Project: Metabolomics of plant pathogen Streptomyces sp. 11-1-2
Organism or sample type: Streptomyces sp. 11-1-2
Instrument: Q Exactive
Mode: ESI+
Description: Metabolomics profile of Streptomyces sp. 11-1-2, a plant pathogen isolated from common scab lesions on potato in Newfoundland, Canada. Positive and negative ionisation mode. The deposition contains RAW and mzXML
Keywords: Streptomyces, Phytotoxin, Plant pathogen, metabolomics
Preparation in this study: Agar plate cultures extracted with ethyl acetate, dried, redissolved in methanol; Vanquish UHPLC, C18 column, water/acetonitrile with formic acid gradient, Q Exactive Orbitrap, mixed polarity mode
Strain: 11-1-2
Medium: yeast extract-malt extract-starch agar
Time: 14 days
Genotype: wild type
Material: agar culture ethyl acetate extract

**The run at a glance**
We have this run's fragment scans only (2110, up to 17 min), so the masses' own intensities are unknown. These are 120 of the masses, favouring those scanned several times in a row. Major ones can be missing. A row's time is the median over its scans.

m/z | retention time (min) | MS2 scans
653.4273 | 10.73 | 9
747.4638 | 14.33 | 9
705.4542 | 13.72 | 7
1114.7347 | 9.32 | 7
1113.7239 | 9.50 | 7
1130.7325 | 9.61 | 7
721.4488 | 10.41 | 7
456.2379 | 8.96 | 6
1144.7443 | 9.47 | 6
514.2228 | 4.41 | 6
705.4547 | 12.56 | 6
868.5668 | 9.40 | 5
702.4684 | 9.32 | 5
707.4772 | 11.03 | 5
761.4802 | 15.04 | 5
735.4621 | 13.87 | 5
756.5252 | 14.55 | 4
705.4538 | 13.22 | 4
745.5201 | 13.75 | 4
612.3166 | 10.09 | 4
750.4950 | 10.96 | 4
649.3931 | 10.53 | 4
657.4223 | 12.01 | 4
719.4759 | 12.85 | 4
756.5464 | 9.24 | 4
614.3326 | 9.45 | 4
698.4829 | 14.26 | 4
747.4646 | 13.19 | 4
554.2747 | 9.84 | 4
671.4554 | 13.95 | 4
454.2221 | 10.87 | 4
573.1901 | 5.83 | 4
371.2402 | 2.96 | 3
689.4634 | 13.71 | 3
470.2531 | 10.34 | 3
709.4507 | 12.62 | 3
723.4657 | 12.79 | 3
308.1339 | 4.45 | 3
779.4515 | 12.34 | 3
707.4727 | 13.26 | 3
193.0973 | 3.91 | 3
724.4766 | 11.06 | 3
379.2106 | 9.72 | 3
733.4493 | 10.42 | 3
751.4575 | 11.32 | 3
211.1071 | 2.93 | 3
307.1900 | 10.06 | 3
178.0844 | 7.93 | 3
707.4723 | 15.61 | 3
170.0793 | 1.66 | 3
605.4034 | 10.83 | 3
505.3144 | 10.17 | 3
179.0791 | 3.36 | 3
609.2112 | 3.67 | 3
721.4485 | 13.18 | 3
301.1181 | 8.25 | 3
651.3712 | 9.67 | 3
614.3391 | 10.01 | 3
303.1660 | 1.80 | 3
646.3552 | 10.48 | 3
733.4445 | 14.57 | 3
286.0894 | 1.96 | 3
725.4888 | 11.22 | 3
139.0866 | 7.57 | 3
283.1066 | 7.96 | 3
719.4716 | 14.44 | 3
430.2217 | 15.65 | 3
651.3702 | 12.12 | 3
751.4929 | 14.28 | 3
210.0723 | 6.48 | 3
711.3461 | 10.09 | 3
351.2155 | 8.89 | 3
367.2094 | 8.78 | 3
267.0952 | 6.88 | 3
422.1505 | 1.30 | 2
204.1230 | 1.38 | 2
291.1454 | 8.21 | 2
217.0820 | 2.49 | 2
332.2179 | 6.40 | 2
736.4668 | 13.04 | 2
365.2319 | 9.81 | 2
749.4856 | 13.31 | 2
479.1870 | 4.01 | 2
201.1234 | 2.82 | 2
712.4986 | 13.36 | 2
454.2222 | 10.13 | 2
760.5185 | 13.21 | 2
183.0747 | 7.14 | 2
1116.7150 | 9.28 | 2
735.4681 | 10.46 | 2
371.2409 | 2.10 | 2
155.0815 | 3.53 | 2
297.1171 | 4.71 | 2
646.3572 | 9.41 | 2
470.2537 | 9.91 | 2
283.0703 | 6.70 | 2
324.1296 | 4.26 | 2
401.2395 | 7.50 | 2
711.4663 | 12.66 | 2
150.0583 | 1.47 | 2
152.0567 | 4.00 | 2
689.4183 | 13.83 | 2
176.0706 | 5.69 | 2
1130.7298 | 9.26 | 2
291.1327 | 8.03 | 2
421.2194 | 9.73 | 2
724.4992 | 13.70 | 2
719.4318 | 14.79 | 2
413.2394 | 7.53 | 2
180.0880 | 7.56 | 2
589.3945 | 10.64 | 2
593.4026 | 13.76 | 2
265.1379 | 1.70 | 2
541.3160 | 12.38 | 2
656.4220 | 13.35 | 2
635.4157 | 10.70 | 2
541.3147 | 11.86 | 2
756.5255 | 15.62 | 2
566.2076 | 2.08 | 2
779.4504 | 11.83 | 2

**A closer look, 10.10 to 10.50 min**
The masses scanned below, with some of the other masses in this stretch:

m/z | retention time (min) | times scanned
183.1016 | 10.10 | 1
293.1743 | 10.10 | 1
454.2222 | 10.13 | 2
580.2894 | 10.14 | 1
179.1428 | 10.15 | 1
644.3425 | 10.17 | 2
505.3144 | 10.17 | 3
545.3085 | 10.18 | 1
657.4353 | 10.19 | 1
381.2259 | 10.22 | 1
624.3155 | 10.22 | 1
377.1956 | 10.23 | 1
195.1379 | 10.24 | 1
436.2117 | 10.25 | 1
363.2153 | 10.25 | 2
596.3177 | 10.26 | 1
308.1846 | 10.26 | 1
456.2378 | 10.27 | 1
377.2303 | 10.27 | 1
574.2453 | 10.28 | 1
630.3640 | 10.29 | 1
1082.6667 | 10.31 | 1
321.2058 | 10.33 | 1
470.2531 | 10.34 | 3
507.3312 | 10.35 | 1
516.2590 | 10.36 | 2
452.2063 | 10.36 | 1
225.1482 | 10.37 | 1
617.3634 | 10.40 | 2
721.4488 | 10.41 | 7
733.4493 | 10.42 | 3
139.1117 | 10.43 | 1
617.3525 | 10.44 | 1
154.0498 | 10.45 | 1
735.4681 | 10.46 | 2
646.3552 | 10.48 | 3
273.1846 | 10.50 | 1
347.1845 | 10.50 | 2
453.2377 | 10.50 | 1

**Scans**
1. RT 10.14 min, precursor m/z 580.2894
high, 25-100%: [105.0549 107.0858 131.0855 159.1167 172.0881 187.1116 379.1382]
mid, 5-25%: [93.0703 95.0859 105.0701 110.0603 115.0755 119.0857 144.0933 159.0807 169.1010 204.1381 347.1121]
Fragments with one fitting formula: 169.1010 C13H13+, 159.1167 C12H15+, 131.0855 C10H11+, 119.0857 C9H11+, 115.0755 C6H11O2+, 110.0603 C6H8NO+, 107.0858 C8H11+, 105.0701 C8H9+, 105.0549 C4H9O3+, 95.0859 C7H11+, 93.0703 C7H9+. Formula candidates: C33H42NO8+, score 0.21.

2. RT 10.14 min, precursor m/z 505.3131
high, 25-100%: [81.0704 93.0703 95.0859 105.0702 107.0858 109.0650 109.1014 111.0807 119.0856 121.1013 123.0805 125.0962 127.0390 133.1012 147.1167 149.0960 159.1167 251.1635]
C27H46NaO7+; most likely C27H46O7 as [M+Na]+. No structure assigned. (p = 0.80).
Peak formulas, by exact mass:
  81.0704 C6H9+
  93.0703 C7H9+
  95.0859 C7H11+
  105.0702 C8H9+
  107.0858 C8H11+
  109.0650 C7H9O+
  109.1014 C8H13+
  111.0807 C7H11O+
  119.0856 C9H11+
  121.1013 C9H13+
  123.0805 C8H11O+
  125.0962 C8H13O+
  127.0390 C6H7O3+
  133.1012 C10H13+
  147.1167 C11H15+
  149.0960 C10H13O+
  159.1167 C12H15+

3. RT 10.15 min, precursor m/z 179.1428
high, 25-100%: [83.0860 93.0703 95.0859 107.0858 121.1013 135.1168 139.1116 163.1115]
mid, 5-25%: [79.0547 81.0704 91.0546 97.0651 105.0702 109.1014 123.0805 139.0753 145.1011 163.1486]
Composition C12H19O+; not identified further. (p = 1.00).
Peak formulas, by exact mass:
  79.0547 C6H7+ (loss of C6H12O)
  81.0704 C6H9+ (loss of C6H10O)
  83.0860 C6H11+ (loss of C6H8O)
  91.0546 C7H7+ (loss of C5H12O)
  93.0703 C7H9+ (loss of C5H10O)
  95.0859 C7H11+ (loss of C5H8O)
  97.0651 C6H9O+ (loss of C6H10)
  105.0702 C8H9+ (loss of C4H10O)
  107.0858 C8H11+ (loss of C4H8O)
  109.1014 C8H13+ (loss of C4H6O)
  121.1013 C9H13+ (loss of C3H6O)
  123.0805 C8H11O+ (loss of C4H8)
  135.1168 C10H15+ (loss of C2H4O)
  139.1116 C9H15O+ (loss of C3H4)
  145.1011 C11H13+
  163.1115 C11H15O+ (loss of CH4)

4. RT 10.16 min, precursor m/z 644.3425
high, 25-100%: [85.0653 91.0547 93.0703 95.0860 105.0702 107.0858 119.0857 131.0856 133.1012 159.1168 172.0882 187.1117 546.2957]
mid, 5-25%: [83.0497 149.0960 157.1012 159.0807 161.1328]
Formula candidates: C35H50NO10+, score 0.71. Assuming C35H50NO10+: assigned product ions: 187.1117 C13H15O+, 161.1328 C12H17+, 159.1168 C12H15+, 159.0807 C11H11O+, 157.1012 C12H13+, 149.0960 C10H13O+, 133.1012 C10H13+, 131.0856 C10H11+, 119.0857 C9H11+, 107.0858 C8H11+, 105.0702 C8H9+, 95.0860 C7H11+, 93.0703 C7H9+, 91.0547 C7H7+, 85.0653 C5H9O+, 83.0497 C5H7O+.

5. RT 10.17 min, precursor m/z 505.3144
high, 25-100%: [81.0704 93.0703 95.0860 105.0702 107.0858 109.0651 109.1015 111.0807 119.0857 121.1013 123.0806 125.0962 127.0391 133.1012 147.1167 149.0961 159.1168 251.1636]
C27H46NaO7+; most likely C27H46O7 as [M+Na]+. No structure assigned. (p = 0.80).
Peak formulas, by exact mass:
  81.0704 C6H9+
  93.0703 C7H9+
  95.0860 C7H11+
  105.0702 C8H9+
  107.0858 C8H11+
  109.0651 C7H9O+
  109.1015 C8H13+
  111.0807 C7H11O+
  119.0857 C9H11+
  121.1013 C9H13+
  123.0806 C8H11O+
  125.0962 C8H13O+
  127.0391 C6H7O3+
  133.1012 C10H13+
  147.1167 C11H15+
  149.0961 C10H13O+
  159.1168 C12H15+
  251.1636 C15H23O3+

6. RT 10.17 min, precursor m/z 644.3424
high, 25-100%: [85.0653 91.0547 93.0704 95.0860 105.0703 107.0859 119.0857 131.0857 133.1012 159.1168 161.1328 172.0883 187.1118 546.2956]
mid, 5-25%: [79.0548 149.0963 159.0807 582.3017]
Formula candidates: C35H50NO10+, score 0.75. Assuming C35H50NO10+: assigned ions: 187.1118 C13H15O+, 161.1328 C12H17+, 159.1168 C12H15+, 159.0807 C11H11O+, 149.0963 C10H13O+, 133.1012 C10H13+, 131.0857 C10H11+, 119.0857 C9H11+, 107.0859 C8H11+, 105.0703 C8H9+, 95.0860 C7H11+, 93.0704 C7H9+, 91.0547 C7H7+, 85.0653 C5H9O+, 79.0548 C6H7+. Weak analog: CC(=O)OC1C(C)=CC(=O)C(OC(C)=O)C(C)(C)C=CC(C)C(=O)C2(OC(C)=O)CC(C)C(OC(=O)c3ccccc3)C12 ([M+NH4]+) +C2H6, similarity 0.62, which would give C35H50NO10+.

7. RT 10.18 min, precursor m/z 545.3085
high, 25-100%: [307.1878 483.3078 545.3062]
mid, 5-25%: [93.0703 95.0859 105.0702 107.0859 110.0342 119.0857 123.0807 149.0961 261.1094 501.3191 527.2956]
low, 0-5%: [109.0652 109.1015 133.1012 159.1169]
Ion formula probably C29H46NaO8+. (p = 0.59).
Peak formulas, by exact mass:
  93.0703 C7H9+
  95.0859 C7H11+
  105.0702 C8H9+
  107.0859 C8H11+
  109.0652 C7H9O+
  109.1015 C8H13+
  119.0857 C9H11+
  123.0807 C8H11O+
  133.1012 C10H13+
  149.0961 C10H13O+
  159.1169 C12H15+
  261.1094 C13H18NaO4+
  307.1878 C16H28NaO4+
  483.3078 C28H44NaO5+ (loss of CH2O3)
  501.3191 C28H46NaO6+ (loss of CO2)
  545.3062 C29H46NaO8+ (precursor)

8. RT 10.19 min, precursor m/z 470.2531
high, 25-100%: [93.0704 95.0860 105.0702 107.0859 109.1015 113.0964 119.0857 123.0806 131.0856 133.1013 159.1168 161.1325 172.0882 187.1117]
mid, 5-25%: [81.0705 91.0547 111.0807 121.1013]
Formula candidates: C27H36NO6+, score 0.71. Assuming C27H36NO6+: peaks explained: 187.1117 C13H15O+, 161.1325 C12H17+, 159.1168 C12H15+, 133.1013 C10H13+, 131.0856 C10H11+, 123.0806 C8H11O+, 121.1013 C9H13+, 119.0857 C9H11+, 113.0964 C7H13O+, 111.0807 C7H11O+, 109.1015 C8H13+, 107.0859 C8H11+, 105.0702 C8H9+, 95.0860 C7H11+, 93.0704 C7H9+, 91.0547 C7H7+, 81.0705 C6H9+.

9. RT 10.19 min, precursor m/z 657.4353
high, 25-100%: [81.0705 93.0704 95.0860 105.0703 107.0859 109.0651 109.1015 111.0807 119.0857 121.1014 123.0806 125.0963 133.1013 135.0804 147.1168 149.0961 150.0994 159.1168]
[M+H]+ of C39H60O8; a weak lead is C=CC=CCCC1OC2CCC3(C)OC4C(O)CC5(C)OC(CCC=C(C)C(C)=CC=O)C(C)CC5OC4CC3OC2CCC1(C)O or something close to it. (p = 0.50).
Structure candidates for C39H60O8 [M+H]+, most likely first:
  C=CC=CCCC1OC2CCC3(C)OC4C(O)CC5(C)OC(CCC=C(C)C(C)=CC=O)C(C)CC5OC4CC3OC2CCC1(C)O (0.14)
  C=CC=CCCC1CC(C)(O)CC2OC3CC4OC5CC(C)C(CCC=C(C)C(C)=CC=O)OC5(C)CC(O)C4OC3(C)CCC2O1 (0.10)
  not listed (0.76)
Peak formulas, by exact mass:
  81.0705 C6H9+
  93.0704 C7H9+
  95.0860 C7H11+
  105.0703 C8H9+
  107.0859 C8H11+
  109.0651 C7H9O+
  109.1015 C8H13+
  111.0807 C7H11O+
  119.0857 C9H11+
  121.1014 C9H13+
  123.0806 C8H11O+
  125.0963 C8H13O+
  133.1013 C10H13+
  135.0804 C9H11O+
  147.1168 C11H15+
  149.0961 C10H13O+
  159.1168 C12H15+

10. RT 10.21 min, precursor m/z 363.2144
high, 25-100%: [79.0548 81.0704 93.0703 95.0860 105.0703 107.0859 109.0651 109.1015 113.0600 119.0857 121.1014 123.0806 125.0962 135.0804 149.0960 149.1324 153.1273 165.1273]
Fragments with one fitting formula: 165.1273 C11H17O+, 153.1273 C10H17O+, 149.1324 C11H17+, 149.0960 C10H13O+, 135.0804 C9H11O+, 125.0962 C8H13O+, 123.0806 C8H11O+, 121.1014 C9H13+, 119.0857 C9H11+, 113.0600 C6H9O2+, 109.1015 C8H13+, 109.0651 C7H9O+, 107.0859 C8H11+, 105.0703 C8H9+, 95.0860 C7H11+, 93.0703 C7H9+, 81.0704 C6H9+, 79.0548 C6H7+. Formula candidates: C19H32NaO5+, score 0.13.

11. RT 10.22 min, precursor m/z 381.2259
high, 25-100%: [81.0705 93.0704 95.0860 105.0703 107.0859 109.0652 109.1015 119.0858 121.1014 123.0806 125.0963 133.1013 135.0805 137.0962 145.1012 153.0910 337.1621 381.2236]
Ion formula probably C21H33O6+. Another ion of the same compound would help confirm this. (p = 0.51).
Peak formulas, by exact mass:
  81.0705 C6H9+
  93.0704 C7H9+
  95.0860 C7H11+
  105.0703 C8H9+
  107.0859 C8H11+
  109.0652 C7H9O+
  109.1015 C8H13+
  119.0858 C9H11+
  121.1014 C9H13+
  123.0806 C8H11O+
  125.0963 C8H13O+
  133.1013 C10H13+
  135.0805 C9H11O+
  137.0962 C9H13O+
  145.1012 C11H13+
  153.0910 C9H13O2+
  381.2236 C21H33O6+ (precursor)

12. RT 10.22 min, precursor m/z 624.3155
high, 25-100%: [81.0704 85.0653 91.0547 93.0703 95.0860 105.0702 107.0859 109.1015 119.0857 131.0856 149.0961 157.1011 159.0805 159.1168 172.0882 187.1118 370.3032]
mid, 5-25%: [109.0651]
Fragments with one fitting formula: 159.1168 C12H15+, 157.1011 C12H13+, 149.0961 C10H13O+, 131.0856 C10H11+, 119.0857 C9H11+, 109.1015 C8H13+, 109.0651 C7H9O+, 107.0859 C8H11+, 105.0702 C8H9+, 95.0860 C7H11+, 93.0703 C7H9+, 91.0547 C7H7+, 85.0653 C5H9O+, 81.0704 C6H9+. Formula candidates: C35H46NO9+, score 0.15.

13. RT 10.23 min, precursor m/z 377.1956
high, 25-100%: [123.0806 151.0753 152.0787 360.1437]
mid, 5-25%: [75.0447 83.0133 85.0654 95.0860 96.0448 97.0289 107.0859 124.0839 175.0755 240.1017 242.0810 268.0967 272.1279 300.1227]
C21H29O6+; most likely C21H28O6 as [M+H]+. No structure assigned. (p = 0.81).
Peak formulas, by exact mass:
  75.0447 C3H7O2+
  83.0133 C4H3O2+
  85.0654 C5H9O+
  95.0860 C7H11+
  97.0289 C5H5O2+
  107.0859 C8H11+
  123.0806 C8H11O+
  151.0753 C9H11O2+
  175.0755 C11H11O2+

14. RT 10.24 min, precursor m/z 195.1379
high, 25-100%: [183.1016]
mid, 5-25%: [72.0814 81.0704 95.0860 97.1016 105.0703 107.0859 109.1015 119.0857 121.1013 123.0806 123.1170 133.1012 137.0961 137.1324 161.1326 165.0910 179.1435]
Composition C12H19O2+; not identified further.

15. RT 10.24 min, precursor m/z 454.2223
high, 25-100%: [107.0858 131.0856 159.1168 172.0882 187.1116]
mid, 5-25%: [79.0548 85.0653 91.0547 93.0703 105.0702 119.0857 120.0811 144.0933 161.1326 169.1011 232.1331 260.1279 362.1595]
Ion formula probably C26H32NO6+. (p = 0.77).
Peak formulas, by exact mass:
  79.0548 C6H7+
  85.0653 C5H9O+
  91.0547 C7H7+
  93.0703 C7H9+
  105.0702 C8H9+
  107.0858 C8H11+
  119.0857 C9H11+
  120.0811 C8H10N+
  131.0856 C10H11+
  144.0933 C11H12+•
  159.1168 C12H15+
  161.1326 C12H17+
  169.1011 C13H13+
  172.0882 C12H12O+•
  187.1116 C13H15O+
  232.1331 C14H18NO2+
  260.1279 C15H18NO3+ (loss of C11H14O3)
  362.1595 C19H24NO6+ (loss of C7H8)

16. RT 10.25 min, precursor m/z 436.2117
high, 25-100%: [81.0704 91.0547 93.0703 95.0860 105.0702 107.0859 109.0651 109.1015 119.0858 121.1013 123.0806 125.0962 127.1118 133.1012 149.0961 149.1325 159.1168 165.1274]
Ion formula probably C26H30NO5+. Another ion of the same compound would help confirm this. (p = 0.75).
Peak formulas, by exact mass:
  81.0704 C6H9+
  91.0547 C7H7+
  93.0703 C7H9+
  95.0860 C7H11+
  105.0702 C8H9+
  107.0859 C8H11+
  109.0651 C7H9O+
  109.1015 C8H13+
  119.0858 C9H11+
  121.1013 C9H13+
  123.0806 C8H11O+
  125.0962 C8H13O+
  127.1118 C8H15O+
  133.1012 C10H13+
  149.0961 C10H13O+
  149.1325 C11H17+
  159.1168 C12H15+
  165.1274 C11H17O+

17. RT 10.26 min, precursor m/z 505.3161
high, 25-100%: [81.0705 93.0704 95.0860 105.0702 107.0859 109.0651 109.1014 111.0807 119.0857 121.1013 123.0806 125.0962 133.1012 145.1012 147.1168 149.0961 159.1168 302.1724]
C29H45O7+ fits the precursor's mass; [M+H]+ of C29H44O7. Structure not assigned.
Peak formulas, by exact mass:
  81.0705 C6H9+
  93.0704 C7H9+
  95.0860 C7H11+
  105.0702 C8H9+
  107.0859 C8H11+
  109.0651 C7H9O+
  109.1014 C8H13+
  111.0807 C7H11O+
  119.0857 C9H11+
  121.1013 C9H13+
  123.0806 C8H11O+
  125.0962 C8H13O+
  133.1012 C10H13+
  145.1012 C11H13+
  147.1168 C11H15+
  149.0961 C10H13O+
  159.1168 C12H15+

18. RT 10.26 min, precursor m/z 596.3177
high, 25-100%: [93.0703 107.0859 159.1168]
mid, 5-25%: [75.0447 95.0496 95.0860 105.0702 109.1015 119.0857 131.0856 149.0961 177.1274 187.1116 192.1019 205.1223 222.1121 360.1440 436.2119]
Fragments with one fitting formula: 159.1168 C12H15+, 149.0961 C10H13O+, 131.0856 C10H11+, 119.0857 C9H11+, 109.1015 C8H13+, 107.0859 C8H11+, 105.0702 C8H9+, 95.0860 C7H11+, 95.0496 C6H7O+, 93.0703 C7H9+. Formula candidates: C29H46N3O10+, score 0.49.

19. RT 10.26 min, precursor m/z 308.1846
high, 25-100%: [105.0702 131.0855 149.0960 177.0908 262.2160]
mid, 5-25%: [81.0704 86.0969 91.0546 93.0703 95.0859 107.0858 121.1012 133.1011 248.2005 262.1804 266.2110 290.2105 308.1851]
[M+H]+ of C-7-methyl substituted CFA-Ile (C17H25NO4); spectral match. O=C1CCC2C(C(=O)NC(C(=O)O)C(C)CC)=CC(C)CC12 Isomers are not excluded.
Peak formulas, by exact mass:
  81.0704 C6H9+
  86.0969 C5H12N+
  91.0546 C7H7+
  93.0703 C7H9+
  105.0702 C8H9+
  107.0858 C8H11+
  121.1012 C9H13+ (loss of C8H13NO4)
  131.0855 C10H11+ (loss of C7H15NO4)
  133.1011 C10H13+ (loss of C7H13NO4)
  149.0960 C10H13O+ (loss of C7H13NO3)
  177.0908 C11H13O2+ (loss of C6H13NO2)
  262.1804 C16H24NO2+ (loss of CH2O2)
  308.1851 C17H26NO4+ (precursor)

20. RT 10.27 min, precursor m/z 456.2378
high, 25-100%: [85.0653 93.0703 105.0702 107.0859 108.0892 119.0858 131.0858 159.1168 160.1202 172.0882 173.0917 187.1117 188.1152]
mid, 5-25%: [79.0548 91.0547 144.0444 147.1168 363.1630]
Composition C26H34NO6+; not identified further. (p = 0.97).
Structure candidates for C26H33NO6 [M+H]+, most likely first:
  COC1C=CC=CC=CCC(O)C(C)C(O)C(C)=CCCC2=CC(=O)C=C(NC(=O)C1)C2=O (0.12)
  not listed (0.88)
Peak formulas, by exact mass:
  79.0548 C6H7+
  85.0653 C5H9O+
  91.0547 C7H7+
  93.0703 C7H9+
  105.0702 C8H9+
  107.0859 C8H11+
  119.0858 C9H11+
  131.0858 C10H11+
  144.0444 C9H6NO+
  147.1168 C11H15+
  159.1168 C12H15+
  172.0882 C12H12O+•
  187.1117 C13H15O+

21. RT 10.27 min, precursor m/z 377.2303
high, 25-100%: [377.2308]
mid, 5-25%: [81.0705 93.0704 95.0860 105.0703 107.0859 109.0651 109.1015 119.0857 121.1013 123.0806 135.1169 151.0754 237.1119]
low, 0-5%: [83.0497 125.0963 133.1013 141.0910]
C20H34NaO5+; most likely C20H34O5 as [M+Na]+. No structure assigned. A better scan would help confirm this. (p = 0.89).
Peak formulas, by exact mass:
  81.0705 C6H9+
  83.0497 C5H7O+
  93.0704 C7H9+
  95.0860 C7H11+
  105.0703 C8H9+
  107.0859 C8H11+
  109.0651 C7H9O+
  109.1015 C8H13+
  119.0857 C9H11+
  121.1013 C9H13+
  123.0806 C8H11O+
  125.0963 C8H13O+
  133.1013 C10H13+
  135.1169 C10H15+
  141.0910 C8H13O2+
  151.0754 C9H11O2+
  237.1119 C13H17O4+
  377.2308 C20H34NaO5+ (precursor)

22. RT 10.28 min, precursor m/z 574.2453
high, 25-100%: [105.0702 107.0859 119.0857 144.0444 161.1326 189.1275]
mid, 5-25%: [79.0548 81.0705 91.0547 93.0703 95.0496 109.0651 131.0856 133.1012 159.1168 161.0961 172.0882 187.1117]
Fragments with one fitting formula: 161.1326 C12H17+, 159.1168 C12H15+, 144.0444 C9H6NO+, 133.1012 C10H13+, 131.0856 C10H11+, 119.0857 C9H11+, 109.0651 C7H9O+, 107.0859 C8H11+, 105.0702 C8H9+, 95.0496 C6H7O+, 93.0703 C7H9+, 91.0547 C7H7+, 81.0705 C6H9+, 79.0548 C6H7+.

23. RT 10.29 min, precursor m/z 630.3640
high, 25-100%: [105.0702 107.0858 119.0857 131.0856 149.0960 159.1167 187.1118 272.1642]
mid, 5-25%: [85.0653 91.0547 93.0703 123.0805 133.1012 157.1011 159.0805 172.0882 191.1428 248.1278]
Formula candidates: C35H52NO9+, score 0.72. Assuming C35H52NO9+: assigned product ions: 272.1642 C17H22NO2+, 248.1278 C14H18NO3+, 191.1428 C13H19O+, 187.1118 C13H15O+, 159.1167 C12H15+, 159.0805 C11H11O+, 157.1011 C12H13+, 149.0960 C10H13O+, 133.1012 C10H13+, 131.0856 C10H11+, 123.0805 C8H11O+, 119.0857 C9H11+, 107.0858 C8H11+, 105.0702 C8H9+, 93.0703 C7H9+, 91.0547 C7H7+, 85.0653 C5H9O+.

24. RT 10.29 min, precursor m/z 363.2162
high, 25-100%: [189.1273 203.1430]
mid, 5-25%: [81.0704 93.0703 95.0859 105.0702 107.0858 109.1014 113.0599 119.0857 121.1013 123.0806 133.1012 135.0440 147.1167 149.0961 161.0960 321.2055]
C21H31O5+; most likely C21H30O5 as [M+H]+. No structure assigned. (p = 0.81).
Peak formulas, by exact mass:
  81.0704 C6H9+
  93.0703 C7H9+
  95.0859 C7H11+
  105.0702 C8H9+
  107.0858 C8H11+
  109.1014 C8H13+
  113.0599 C6H9O2+
  119.0857 C9H11+
  121.1013 C9H13+
  123.0806 C8H11O+
  133.1012 C10H13+
  135.0440 C8H7O2+
  147.1167 C11H15+
  149.0961 C10H13O+
  161.0960 C11H13O+
  189.1273 C13H17O+ (loss of C8H14O4)
  203.1430 C14H19O+ (loss of C7H12O4)

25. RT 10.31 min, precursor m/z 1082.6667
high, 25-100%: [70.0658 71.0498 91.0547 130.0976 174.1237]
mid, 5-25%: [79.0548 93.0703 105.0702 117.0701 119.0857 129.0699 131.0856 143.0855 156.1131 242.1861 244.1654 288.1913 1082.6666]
Fragments with one fitting formula: 174.1237 C7H16N3O2+, 156.1131 C7H14N3O+, 143.0855 C11H11+, 131.0856 C10H11+, 130.0976 C5H12N3O+, 129.0699 C10H9+, 119.0857 C9H11+, 117.0701 C9H9+, 105.0702 C8H9+, 93.0703 C7H9+, 91.0547 C7H7+, 79.0548 C6H7+.

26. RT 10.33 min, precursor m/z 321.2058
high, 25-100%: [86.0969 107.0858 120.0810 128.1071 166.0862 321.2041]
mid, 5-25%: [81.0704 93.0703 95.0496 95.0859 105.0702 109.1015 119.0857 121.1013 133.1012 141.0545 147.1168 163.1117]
Fragments with one fitting formula: 163.1117 C11H15O+, 147.1168 C11H15+, 141.0545 C7H9O3+, 133.1012 C10H13+, 128.1071 C7H14NO+, 121.1013 C9H13+, 120.0810 C8H10N+, 119.0857 C9H11+, 109.1015 C8H13+, 107.0858 C8H11+, 105.0702 C8H9+, 95.0859 C7H11+, 95.0496 C6H7O+, 93.0703 C7H9+, 86.0969 C5H12N+, 81.0704 C6H9+.

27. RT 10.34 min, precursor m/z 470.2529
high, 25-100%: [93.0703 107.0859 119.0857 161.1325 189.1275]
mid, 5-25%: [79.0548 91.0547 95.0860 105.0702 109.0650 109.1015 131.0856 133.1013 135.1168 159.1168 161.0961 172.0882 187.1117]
Ion formula probably C27H36NO6+. (p = 0.59).
Peak formulas, by exact mass:
  79.0548 C6H7+
  91.0547 C7H7+
  93.0703 C7H9+
  95.0860 C7H11+
  105.0702 C8H9+
  107.0859 C8H11+
  109.0650 C7H9O+
  109.1015 C8H13+
  119.0857 C9H11+
  131.0856 C10H11+
  133.1013 C10H13+
  135.1168 C10H15+
  159.1168 C12H15+
  161.0961 C11H13O+
  161.1325 C12H17+
  172.0882 C12H12O+•
  187.1117 C13H15O+
  189.1275 C13H17O+

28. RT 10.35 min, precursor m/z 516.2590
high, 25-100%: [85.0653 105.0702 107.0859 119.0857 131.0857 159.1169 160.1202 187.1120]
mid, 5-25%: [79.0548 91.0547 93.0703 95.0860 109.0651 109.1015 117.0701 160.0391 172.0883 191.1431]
Composition C28H38NO8+; not identified further. (p = 0.94).
Peak formulas, by exact mass:
  79.0548 C6H7+
  85.0653 C5H9O+
  91.0547 C7H7+
  93.0703 C7H9+
  95.0860 C7H11+
  105.0702 C8H9+
  107.0859 C8H11+
  109.0651 C7H9O+
  109.1015 C8H13+
  117.0701 C9H9+
  119.0857 C9H11+
  131.0857 C10H11+
  159.1169 C12H15+
  160.0391 C9H6NO2+
  172.0883 C12H12O+•
  187.1120 C13H15O+
  191.1431 C13H19O+

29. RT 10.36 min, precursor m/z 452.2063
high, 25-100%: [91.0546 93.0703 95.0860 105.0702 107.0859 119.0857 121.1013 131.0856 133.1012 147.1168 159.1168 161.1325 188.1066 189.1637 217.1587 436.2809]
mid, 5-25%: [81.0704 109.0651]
Formula candidates: C26H30NO6+, score 0.86; C18H34N3O8S+, score 0.08. Top candidate: [M+H]+ of C26H29NO6. Assuming C26H30NO6+: assigned product ions: 217.1587 C15H21O+, 189.1637 C14H21+, 188.1066 C12H14NO+, 161.1325 C12H17+, 159.1168 C12H15+, 147.1168 C11H15+, 133.1012 C10H13+, 131.0856 C10H11+, 121.1013 C9H13+, 119.0857 C9H11+, 109.0651 C7H9O+, 107.0859 C8H11+, 105.0702 C8H9+, 95.0860 C7H11+, 93.0703 C7H9+, 91.0546 C7H7+, 81.0704 C6H9+.

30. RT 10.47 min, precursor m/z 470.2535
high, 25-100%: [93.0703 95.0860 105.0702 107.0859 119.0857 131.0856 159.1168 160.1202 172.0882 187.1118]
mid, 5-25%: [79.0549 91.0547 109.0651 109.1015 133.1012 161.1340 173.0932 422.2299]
Ion formula probably C27H36NO6+. (p = 0.59).
Peak formulas, by exact mass:
  79.0549 C6H7+
  91.0547 C7H7+
  93.0703 C7H9+
  95.0860 C7H11+
  105.0702 C8H9+
  107.0859 C8H11+
  109.0651 C7H9O+
  109.1015 C8H13+
  119.0857 C9H11+
  131.0856 C10H11+
  133.1012 C10H13+
  159.1168 C12H15+
  172.0882 C12H12O+•
  187.1118 C13H15O+

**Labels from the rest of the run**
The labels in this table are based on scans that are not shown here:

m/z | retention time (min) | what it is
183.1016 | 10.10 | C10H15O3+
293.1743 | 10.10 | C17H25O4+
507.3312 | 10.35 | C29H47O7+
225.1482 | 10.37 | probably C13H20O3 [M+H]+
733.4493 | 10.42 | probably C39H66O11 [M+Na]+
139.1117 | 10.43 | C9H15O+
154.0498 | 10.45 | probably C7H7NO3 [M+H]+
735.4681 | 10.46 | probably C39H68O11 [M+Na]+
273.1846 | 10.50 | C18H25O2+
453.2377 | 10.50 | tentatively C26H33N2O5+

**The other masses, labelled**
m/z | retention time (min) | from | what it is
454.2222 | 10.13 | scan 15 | tentatively C26H32NO6+
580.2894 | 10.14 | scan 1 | no label
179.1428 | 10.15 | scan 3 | C12H19O+
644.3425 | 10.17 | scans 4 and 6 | no label
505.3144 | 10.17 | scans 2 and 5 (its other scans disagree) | probably C27H46O7 [M+Na]+
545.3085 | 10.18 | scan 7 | tentatively C29H46NaO8+
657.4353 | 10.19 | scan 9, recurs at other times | tentatively C=CC=CCCC1OC2CCC3(C)OC4C(O)CC5(C)OC(CCC=C(C)C(C)=CC=O)C(C)CC5OC4CC3OC2CCC1(C)O or an isomer, C39H60O8 [M+H]+ (perhaps background, or a peak's tail)
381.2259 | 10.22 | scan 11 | tentatively C21H33O6+
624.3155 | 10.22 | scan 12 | no label
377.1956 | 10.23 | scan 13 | probably C21H28O6 [M+H]+
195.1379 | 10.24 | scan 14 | probably C12H19O2+
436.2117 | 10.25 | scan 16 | tentatively C26H30NO5+
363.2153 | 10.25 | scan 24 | probably C21H30O5 [M+H]+
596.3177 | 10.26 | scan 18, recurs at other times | no label (perhaps background, or a peak's tail)
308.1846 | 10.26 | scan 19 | putatively C-7-methyl substituted CFA-Ile or an isomer, C17H25NO4 [M+H]+
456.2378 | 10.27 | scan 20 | C26H34NO6+
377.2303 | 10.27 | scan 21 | probably C20H34O5 [M+Na]+
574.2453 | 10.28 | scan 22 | no label
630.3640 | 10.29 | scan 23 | no label
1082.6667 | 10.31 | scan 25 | no label
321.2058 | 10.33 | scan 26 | no label
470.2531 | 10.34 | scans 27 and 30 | tentatively C27H36NO6+
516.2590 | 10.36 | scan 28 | C28H38NO8+
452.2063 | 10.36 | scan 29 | no label
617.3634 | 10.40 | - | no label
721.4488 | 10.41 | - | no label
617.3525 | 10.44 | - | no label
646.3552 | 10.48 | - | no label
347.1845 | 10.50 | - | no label